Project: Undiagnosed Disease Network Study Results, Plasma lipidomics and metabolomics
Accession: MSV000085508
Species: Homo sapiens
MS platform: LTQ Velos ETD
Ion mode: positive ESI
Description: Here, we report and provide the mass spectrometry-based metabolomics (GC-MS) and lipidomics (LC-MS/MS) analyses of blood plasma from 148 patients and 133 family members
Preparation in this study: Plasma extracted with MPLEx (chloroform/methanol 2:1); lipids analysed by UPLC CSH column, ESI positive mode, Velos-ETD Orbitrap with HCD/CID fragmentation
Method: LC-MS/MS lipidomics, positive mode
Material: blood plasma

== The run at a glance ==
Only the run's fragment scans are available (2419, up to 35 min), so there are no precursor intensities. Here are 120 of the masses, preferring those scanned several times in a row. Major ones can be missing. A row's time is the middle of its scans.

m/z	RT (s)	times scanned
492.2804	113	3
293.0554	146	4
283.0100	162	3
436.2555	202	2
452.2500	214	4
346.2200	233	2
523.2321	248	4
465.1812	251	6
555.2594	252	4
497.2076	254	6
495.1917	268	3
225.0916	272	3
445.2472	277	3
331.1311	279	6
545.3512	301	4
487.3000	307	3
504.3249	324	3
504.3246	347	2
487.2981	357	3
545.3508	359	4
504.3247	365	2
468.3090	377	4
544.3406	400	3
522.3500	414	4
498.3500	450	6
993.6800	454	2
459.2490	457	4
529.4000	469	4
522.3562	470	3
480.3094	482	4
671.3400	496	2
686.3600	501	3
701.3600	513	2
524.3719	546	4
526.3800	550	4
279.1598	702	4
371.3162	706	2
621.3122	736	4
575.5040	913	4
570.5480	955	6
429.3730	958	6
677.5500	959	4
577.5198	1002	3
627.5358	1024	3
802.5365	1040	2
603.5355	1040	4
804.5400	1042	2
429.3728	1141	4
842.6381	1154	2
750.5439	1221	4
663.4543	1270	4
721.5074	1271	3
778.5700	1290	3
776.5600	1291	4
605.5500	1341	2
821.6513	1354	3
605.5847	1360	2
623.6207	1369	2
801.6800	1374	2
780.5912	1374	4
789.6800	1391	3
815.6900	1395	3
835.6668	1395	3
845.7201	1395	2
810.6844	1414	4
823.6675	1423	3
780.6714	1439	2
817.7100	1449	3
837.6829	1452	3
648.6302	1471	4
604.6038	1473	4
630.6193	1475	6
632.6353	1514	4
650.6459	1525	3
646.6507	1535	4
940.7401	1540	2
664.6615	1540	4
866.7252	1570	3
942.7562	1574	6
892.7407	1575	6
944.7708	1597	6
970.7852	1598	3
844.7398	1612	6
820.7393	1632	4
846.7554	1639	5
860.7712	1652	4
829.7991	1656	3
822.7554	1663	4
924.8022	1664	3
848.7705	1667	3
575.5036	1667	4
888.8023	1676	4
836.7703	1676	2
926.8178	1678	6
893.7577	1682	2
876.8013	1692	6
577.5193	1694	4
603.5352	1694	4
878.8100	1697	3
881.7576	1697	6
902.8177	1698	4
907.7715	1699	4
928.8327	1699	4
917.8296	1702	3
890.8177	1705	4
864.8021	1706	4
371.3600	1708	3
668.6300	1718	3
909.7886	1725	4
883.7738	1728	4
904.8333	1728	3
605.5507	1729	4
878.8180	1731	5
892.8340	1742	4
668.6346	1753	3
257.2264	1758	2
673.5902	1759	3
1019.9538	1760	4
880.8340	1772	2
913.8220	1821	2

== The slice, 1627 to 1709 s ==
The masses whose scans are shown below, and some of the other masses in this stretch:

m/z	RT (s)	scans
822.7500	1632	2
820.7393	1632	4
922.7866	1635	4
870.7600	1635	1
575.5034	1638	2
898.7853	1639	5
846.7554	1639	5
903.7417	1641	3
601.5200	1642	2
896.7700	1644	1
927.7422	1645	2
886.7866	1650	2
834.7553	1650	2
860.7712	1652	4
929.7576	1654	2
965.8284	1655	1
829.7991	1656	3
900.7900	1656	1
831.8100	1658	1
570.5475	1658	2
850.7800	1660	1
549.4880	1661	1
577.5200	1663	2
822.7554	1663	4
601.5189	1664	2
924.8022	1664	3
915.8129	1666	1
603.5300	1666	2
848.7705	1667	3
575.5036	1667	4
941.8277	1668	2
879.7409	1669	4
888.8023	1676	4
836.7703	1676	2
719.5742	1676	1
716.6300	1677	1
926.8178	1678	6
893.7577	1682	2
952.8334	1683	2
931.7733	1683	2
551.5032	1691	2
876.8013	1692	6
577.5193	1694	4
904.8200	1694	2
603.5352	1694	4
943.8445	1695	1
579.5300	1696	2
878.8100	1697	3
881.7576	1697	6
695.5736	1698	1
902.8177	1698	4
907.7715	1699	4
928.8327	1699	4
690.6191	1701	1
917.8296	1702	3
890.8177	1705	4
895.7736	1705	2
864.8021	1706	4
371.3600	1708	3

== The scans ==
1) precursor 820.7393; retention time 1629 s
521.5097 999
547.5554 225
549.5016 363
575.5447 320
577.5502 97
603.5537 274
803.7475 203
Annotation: The ion is C51H98NO6+. A better scan would help confirm this.

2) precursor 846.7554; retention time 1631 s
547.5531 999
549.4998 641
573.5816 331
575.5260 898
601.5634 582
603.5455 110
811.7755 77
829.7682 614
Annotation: Ion formula probably C53H100NO6+.

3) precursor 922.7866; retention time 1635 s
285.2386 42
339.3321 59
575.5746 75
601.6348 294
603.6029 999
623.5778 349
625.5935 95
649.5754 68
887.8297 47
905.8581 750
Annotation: Ion formula probably C59H104NO6+.

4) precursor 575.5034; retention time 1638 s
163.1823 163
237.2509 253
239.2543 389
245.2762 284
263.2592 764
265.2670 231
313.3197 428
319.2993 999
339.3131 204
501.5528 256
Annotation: Ion formula probably C37H67O4+.

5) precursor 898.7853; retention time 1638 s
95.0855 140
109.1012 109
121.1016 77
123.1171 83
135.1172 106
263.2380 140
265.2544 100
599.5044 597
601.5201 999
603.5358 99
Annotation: triacylglycerol; TG 54:5; C57H100O6; [M+NH4]+. Only the total of carbons and double bonds is known.
Assigned peaks: m/z 95.0855 C7H11+; m/z 109.1012 C8H13+; m/z 121.1016 C9H13+; m/z 123.1171 C9H15+; m/z 135.1172 C10H15+; m/z 263.2380 C18H31O+; m/z 599.5044 C39H67O4+; m/z 601.5201 C39H69O4+; m/z 603.5358 C39H71O4+

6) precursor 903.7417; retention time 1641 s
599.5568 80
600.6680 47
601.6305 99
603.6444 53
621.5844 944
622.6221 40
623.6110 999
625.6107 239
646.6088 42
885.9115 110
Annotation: Elutes with scan 5, and the two masses fit one molecule, C57H100O6, as [M+NH4]+ there and [M+Na]+ here. So this ion is probably C57H100NaO6+.
Assigned peaks: m/z 599.5568 C44H71+; m/z 601.6305 C42H81O+; m/z 603.6444 C42H83O+; m/z 621.5844 C40H77O4+; m/z 623.6110 C42H80NaO+

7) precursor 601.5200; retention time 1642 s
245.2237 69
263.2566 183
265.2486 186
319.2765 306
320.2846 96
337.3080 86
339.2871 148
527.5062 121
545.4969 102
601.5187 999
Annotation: Ion formula probably C39H69O4+.

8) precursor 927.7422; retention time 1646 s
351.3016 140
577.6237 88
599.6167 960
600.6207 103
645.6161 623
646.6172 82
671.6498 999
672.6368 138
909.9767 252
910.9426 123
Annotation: Ion formula probably C59H100NaO6+.
Assigned peaks: m/z 645.6161 C41H82NaO3+

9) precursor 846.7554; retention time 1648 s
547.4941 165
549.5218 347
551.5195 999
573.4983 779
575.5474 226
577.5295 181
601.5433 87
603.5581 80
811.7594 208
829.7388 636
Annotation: The ion is C53H100NO6+.

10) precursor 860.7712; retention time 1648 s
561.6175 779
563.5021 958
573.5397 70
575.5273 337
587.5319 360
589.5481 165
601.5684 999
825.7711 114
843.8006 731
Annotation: The ion is C54H102NO6+. A better scan would help confirm this.

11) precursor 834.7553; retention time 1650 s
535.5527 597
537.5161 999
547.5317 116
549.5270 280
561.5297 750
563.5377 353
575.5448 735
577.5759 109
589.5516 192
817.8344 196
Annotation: The ion is C52H100NO6+. A better scan would help confirm this.

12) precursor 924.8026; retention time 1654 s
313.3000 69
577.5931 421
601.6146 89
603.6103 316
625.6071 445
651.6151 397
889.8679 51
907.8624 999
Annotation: Ion formula probably C59H106NO6+.

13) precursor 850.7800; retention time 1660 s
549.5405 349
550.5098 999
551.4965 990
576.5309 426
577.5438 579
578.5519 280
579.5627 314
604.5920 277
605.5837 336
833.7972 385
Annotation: The ion is C53H102NO6+. The selected precursor is its M+2 isotope peak.

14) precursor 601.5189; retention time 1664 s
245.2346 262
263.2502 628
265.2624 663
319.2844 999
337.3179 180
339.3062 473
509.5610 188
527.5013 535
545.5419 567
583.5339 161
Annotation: Ion formula probably C39H69O4+.

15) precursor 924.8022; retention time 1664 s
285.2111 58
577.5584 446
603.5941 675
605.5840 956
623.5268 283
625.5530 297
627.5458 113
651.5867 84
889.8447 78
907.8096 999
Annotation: Ion formula probably C59H106NO6+.

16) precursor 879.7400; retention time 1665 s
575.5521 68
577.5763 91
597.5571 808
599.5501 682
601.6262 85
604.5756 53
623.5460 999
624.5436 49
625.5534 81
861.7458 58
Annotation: The ion is C55H100NaO6+. A better scan would help confirm this.

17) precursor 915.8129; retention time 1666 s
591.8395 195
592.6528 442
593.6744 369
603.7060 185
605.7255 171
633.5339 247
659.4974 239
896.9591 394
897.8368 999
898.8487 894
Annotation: Ion formula probably C57H107N2O6+. This ion alone may not settle the call.

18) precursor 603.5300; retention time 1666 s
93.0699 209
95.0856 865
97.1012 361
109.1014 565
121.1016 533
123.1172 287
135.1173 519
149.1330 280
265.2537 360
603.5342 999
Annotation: Fragments with one fitting formula: 149.1330 C11H17+, 135.1173 C10H15+, 123.1172 C9H15+, 121.1016 C9H13+, 109.1014 C8H13+, 97.1012 C7H13+, 95.0856 C7H11+, 93.0699 C7H9+. Tentative formulas, best first: C34H71N2O6+ 0.43. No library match.

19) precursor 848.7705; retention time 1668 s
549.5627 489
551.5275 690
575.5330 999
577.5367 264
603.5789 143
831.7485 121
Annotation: The ion is C53H102NO6+. A better scan would help confirm this.

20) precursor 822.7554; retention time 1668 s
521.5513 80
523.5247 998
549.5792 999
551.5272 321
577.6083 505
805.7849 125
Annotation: Ion formula probably C51H100NO6+. A better scan would help confirm this.

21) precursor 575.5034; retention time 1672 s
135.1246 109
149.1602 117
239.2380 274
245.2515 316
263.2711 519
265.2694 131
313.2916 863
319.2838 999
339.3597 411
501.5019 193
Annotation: The ion is C37H67O4+. A better scan would help confirm this.

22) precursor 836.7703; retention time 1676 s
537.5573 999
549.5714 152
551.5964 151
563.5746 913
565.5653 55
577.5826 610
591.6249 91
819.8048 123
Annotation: Ion formula probably C52H102NO6+. A better scan would help confirm this.

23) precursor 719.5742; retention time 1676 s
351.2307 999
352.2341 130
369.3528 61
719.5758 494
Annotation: Probably CE 22:6, C49H76O2, as [M+Na]+. Confidence 0.79.
Assigned peaks: m/z 351.2307 C22H32NaO2+; m/z 369.3528 C27H45+; m/z 719.5758 precursor

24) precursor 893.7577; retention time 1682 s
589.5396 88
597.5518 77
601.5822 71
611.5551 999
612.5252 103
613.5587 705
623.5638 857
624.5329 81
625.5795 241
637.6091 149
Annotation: The ion is C56H102NaO6+. Confidence 0.94. Class: Glycerolipids. A better scan would help confirm this.
Assigned peaks: m/z 589.5396 C35H73O6+; m/z 613.5587 C41H73O3+; m/z 623.5638 C39H75O5+; m/z 625.5795 C39H77O5+

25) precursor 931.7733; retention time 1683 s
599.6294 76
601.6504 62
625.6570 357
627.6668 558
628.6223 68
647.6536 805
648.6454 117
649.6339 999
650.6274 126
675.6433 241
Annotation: The ion is C59H104NaO6+. A better scan would help confirm this.

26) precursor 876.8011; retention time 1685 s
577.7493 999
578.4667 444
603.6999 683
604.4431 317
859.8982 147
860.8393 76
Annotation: Ion formula probably C55H106NO6+. A better scan would help confirm this.

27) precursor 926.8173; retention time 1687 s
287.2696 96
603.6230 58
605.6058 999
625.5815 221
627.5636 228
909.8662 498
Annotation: Ion formula probably C59H108NO6+. Confidence 0.82.
Assigned peaks: m/z 605.6058 C44H77+; m/z 625.5815 C42H75NO2+•

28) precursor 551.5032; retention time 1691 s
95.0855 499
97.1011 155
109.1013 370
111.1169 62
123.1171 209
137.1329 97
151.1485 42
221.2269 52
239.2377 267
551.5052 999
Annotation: The ion is C35H67O4+. Confidence 1.00. Class: Glycerolipids.
Assigned peaks: m/z 95.0855 C7H11+; m/z 97.1011 C7H13+; m/z 109.1013 C8H13+; m/z 111.1169 C8H15+; m/z 123.1171 C9H15+; m/z 137.1329 C10H17+; m/z 151.1485 C11H19+; m/z 221.2269 C16H29+; m/z 239.2377 C16H31O+; m/z 551.5052 precursor

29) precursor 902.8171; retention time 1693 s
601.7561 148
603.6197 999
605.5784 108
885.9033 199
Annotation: The ion is C57H108NO6+. A better scan would help confirm this.

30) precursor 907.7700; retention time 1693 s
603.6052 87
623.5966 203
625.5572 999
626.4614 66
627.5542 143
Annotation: Ion C57H104NaO6+, likely [M+Na]+ of C57H104O6; structure open. Confidence 0.91. Class: Glycerolipids. A better scan would help confirm this.
Assigned peaks: m/z 603.6052 C39H80NaO2+; m/z 623.5966 C40H79O4+; m/z 625.5572 C42H73O3+

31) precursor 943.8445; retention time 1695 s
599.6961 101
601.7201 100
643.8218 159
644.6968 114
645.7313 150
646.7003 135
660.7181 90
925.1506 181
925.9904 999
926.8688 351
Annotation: Ion formula probably C59H111N2O6+. This ion alone may not settle the call.

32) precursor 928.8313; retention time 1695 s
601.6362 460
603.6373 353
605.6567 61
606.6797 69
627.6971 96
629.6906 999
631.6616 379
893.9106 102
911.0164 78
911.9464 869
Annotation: The ion is C59H110NO6+. A better scan would help confirm this.

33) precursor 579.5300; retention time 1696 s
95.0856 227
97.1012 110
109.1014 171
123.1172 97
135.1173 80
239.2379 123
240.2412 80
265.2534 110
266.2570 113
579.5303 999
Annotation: Fragments with one fitting formula: 135.1173 C10H15+, 123.1172 C9H15+, 109.1014 C8H13+, 97.1012 C7H13+, 95.0856 C7H11+. Formula: undetermined. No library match.

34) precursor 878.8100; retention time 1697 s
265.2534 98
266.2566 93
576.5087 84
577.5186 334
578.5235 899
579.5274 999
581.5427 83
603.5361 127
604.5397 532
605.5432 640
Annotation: Ion formula probably C55H106NO6+. The selected precursor is its M+2 isotope peak.

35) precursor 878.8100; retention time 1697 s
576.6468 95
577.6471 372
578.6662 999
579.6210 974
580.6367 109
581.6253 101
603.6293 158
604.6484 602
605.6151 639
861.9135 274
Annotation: Ion formula probably C55H106NO6+. The selected precursor is its M+2 isotope peak.

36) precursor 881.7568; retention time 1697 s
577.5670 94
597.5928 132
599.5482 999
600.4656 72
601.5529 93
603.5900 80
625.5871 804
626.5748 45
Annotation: The ion is C55H102NaO6+. A better scan would help confirm this.

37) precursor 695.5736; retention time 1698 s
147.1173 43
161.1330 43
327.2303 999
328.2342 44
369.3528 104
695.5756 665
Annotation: Probably CE 20:4, C47H76O2, as [M+Na]+. Confidence 0.80.
Assigned peaks: m/z 147.1173 C11H15+; m/z 161.1330 C12H17+; m/z 327.2303 C20H32NaO2+; m/z 369.3528 C27H45+; m/z 695.5756 precursor

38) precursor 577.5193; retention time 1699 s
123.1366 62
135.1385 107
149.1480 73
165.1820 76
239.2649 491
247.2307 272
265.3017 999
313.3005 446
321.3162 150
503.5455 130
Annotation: The ion is C37H69O4+. A better scan would help confirm this.

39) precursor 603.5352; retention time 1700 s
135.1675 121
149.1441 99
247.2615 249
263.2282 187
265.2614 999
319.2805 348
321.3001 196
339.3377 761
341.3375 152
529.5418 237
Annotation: Ion formula probably C39H71O4+. A better scan would help confirm this.

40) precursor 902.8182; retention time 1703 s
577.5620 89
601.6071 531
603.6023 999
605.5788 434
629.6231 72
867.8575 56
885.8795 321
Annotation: Comes out with scan 30, and the two masses fit one molecule, C57H104O6, as [M+Na]+ there and [M+NH4]+ here. The ion is then C57H108NO6+.

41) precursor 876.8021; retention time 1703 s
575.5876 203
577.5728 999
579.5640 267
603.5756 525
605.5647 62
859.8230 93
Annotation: The ion is C55H106NO6+. A better scan would help confirm this.

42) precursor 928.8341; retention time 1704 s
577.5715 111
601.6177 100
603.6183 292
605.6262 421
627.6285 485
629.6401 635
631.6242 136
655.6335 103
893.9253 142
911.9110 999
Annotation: Ion formula probably C59H110NO6+.

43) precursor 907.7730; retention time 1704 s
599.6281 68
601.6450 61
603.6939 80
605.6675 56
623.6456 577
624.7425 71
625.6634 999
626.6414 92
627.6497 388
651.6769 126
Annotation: Ion C57H104NaO6+, likely [M+Na]+ of C57H104O6; structure open. Confidence 0.91. Class: Glycerolipids. A better scan would help confirm this.

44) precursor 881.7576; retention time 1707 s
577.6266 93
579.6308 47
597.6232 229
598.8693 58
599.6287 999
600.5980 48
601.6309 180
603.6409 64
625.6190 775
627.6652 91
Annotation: The ion is C55H102NaO6+. A better scan would help confirm this.

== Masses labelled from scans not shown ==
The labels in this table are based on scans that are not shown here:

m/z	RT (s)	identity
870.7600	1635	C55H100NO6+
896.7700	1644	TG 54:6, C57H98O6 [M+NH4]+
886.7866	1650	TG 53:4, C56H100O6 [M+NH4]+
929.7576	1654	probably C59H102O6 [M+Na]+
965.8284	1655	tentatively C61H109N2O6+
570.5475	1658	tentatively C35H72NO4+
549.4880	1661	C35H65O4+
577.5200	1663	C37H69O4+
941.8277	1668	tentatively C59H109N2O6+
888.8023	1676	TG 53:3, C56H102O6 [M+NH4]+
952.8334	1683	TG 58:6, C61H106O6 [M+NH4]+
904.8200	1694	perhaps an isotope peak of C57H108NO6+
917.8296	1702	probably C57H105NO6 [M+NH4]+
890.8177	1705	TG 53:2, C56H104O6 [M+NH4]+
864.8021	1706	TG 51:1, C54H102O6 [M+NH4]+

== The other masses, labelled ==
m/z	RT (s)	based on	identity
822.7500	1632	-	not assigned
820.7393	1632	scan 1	probably C51H98NO6+
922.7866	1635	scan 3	tentatively C59H104NO6+
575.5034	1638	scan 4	tentatively C37H67O4+
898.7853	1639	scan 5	TG 54:5, C57H100O6 [M+NH4]+
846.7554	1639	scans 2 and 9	tentatively C53H100NO6+
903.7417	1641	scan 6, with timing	probably [M+Na]+ of the molecule that gives 898.7853 (TG 54:5)
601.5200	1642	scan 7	tentatively C39H69O4+
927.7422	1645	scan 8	tentatively C59H100NaO6+
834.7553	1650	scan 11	probably C52H100NO6+
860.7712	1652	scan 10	probably C54H102NO6+
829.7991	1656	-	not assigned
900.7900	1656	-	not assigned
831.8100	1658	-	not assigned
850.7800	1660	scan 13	perhaps an isotope peak of C53H102NO6+
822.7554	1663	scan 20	tentatively C51H100NO6+
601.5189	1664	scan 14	tentatively C39H69O4+
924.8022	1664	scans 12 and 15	tentatively C59H106NO6+
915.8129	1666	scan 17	tentatively C57H107N2O6+
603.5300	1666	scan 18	not assigned
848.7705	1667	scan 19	probably C53H102NO6+
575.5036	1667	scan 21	probably C37H67O4+
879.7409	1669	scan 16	probably C55H100NaO6+
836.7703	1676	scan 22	tentatively C52H102NO6+
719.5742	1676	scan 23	likely CE 22:6, C49H76O2 [M+Na]+
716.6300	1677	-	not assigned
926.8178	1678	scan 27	tentatively C59H108NO6+
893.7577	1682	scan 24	probably C56H102NaO6+
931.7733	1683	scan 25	probably C59H104NaO6+
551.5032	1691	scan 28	C35H67O4+
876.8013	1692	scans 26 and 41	tentatively C55H106NO6+
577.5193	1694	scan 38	probably C37H69O4+
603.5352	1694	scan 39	tentatively C39H71O4+
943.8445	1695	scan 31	tentatively C59H111N2O6+
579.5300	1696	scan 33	not assigned
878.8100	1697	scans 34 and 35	perhaps an isotope peak of C55H106NO6+
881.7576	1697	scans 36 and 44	probably C55H102NaO6+
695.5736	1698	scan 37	likely CE 20:4, C47H76O2 [M+Na]+
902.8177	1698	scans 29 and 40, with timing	probably [M+NH4]+ of the molecule that gives 907.7715 (C57H104O6)
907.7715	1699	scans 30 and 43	probably C57H104O6 [M+Na]+
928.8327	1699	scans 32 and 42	probably C59H110NO6+
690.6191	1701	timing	probably [M+NH4]+ of the molecule that gives 695.5736 (likely CE 20:4)
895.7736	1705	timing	probably [M+Na]+ of the molecule that gives 890.8177 (TG 53:2)
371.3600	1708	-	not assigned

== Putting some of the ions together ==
- At 1639 s, 2 masses probably come from one molecule, TG 54:5 (C57H100O6): 898.7853 [M+NH4]+ and 903.7417 [M+Na]+.
- At 1698 s, 2 masses probably come from one molecule, likely CE 20:4 (C47H76O2): 695.5736 [M+Na]+ and 690.6191 [M+NH4]+.
- At 1699 s, 2 masses probably come from one molecule, C57H104O6: 907.7715 [M+Na]+ and 902.8177 [M+NH4]+.
- At 1705 s, 2 masses probably come from one molecule, TG 53:2 (C56H104O6): 890.8177 [M+NH4]+ and 895.7736 [M+Na]+.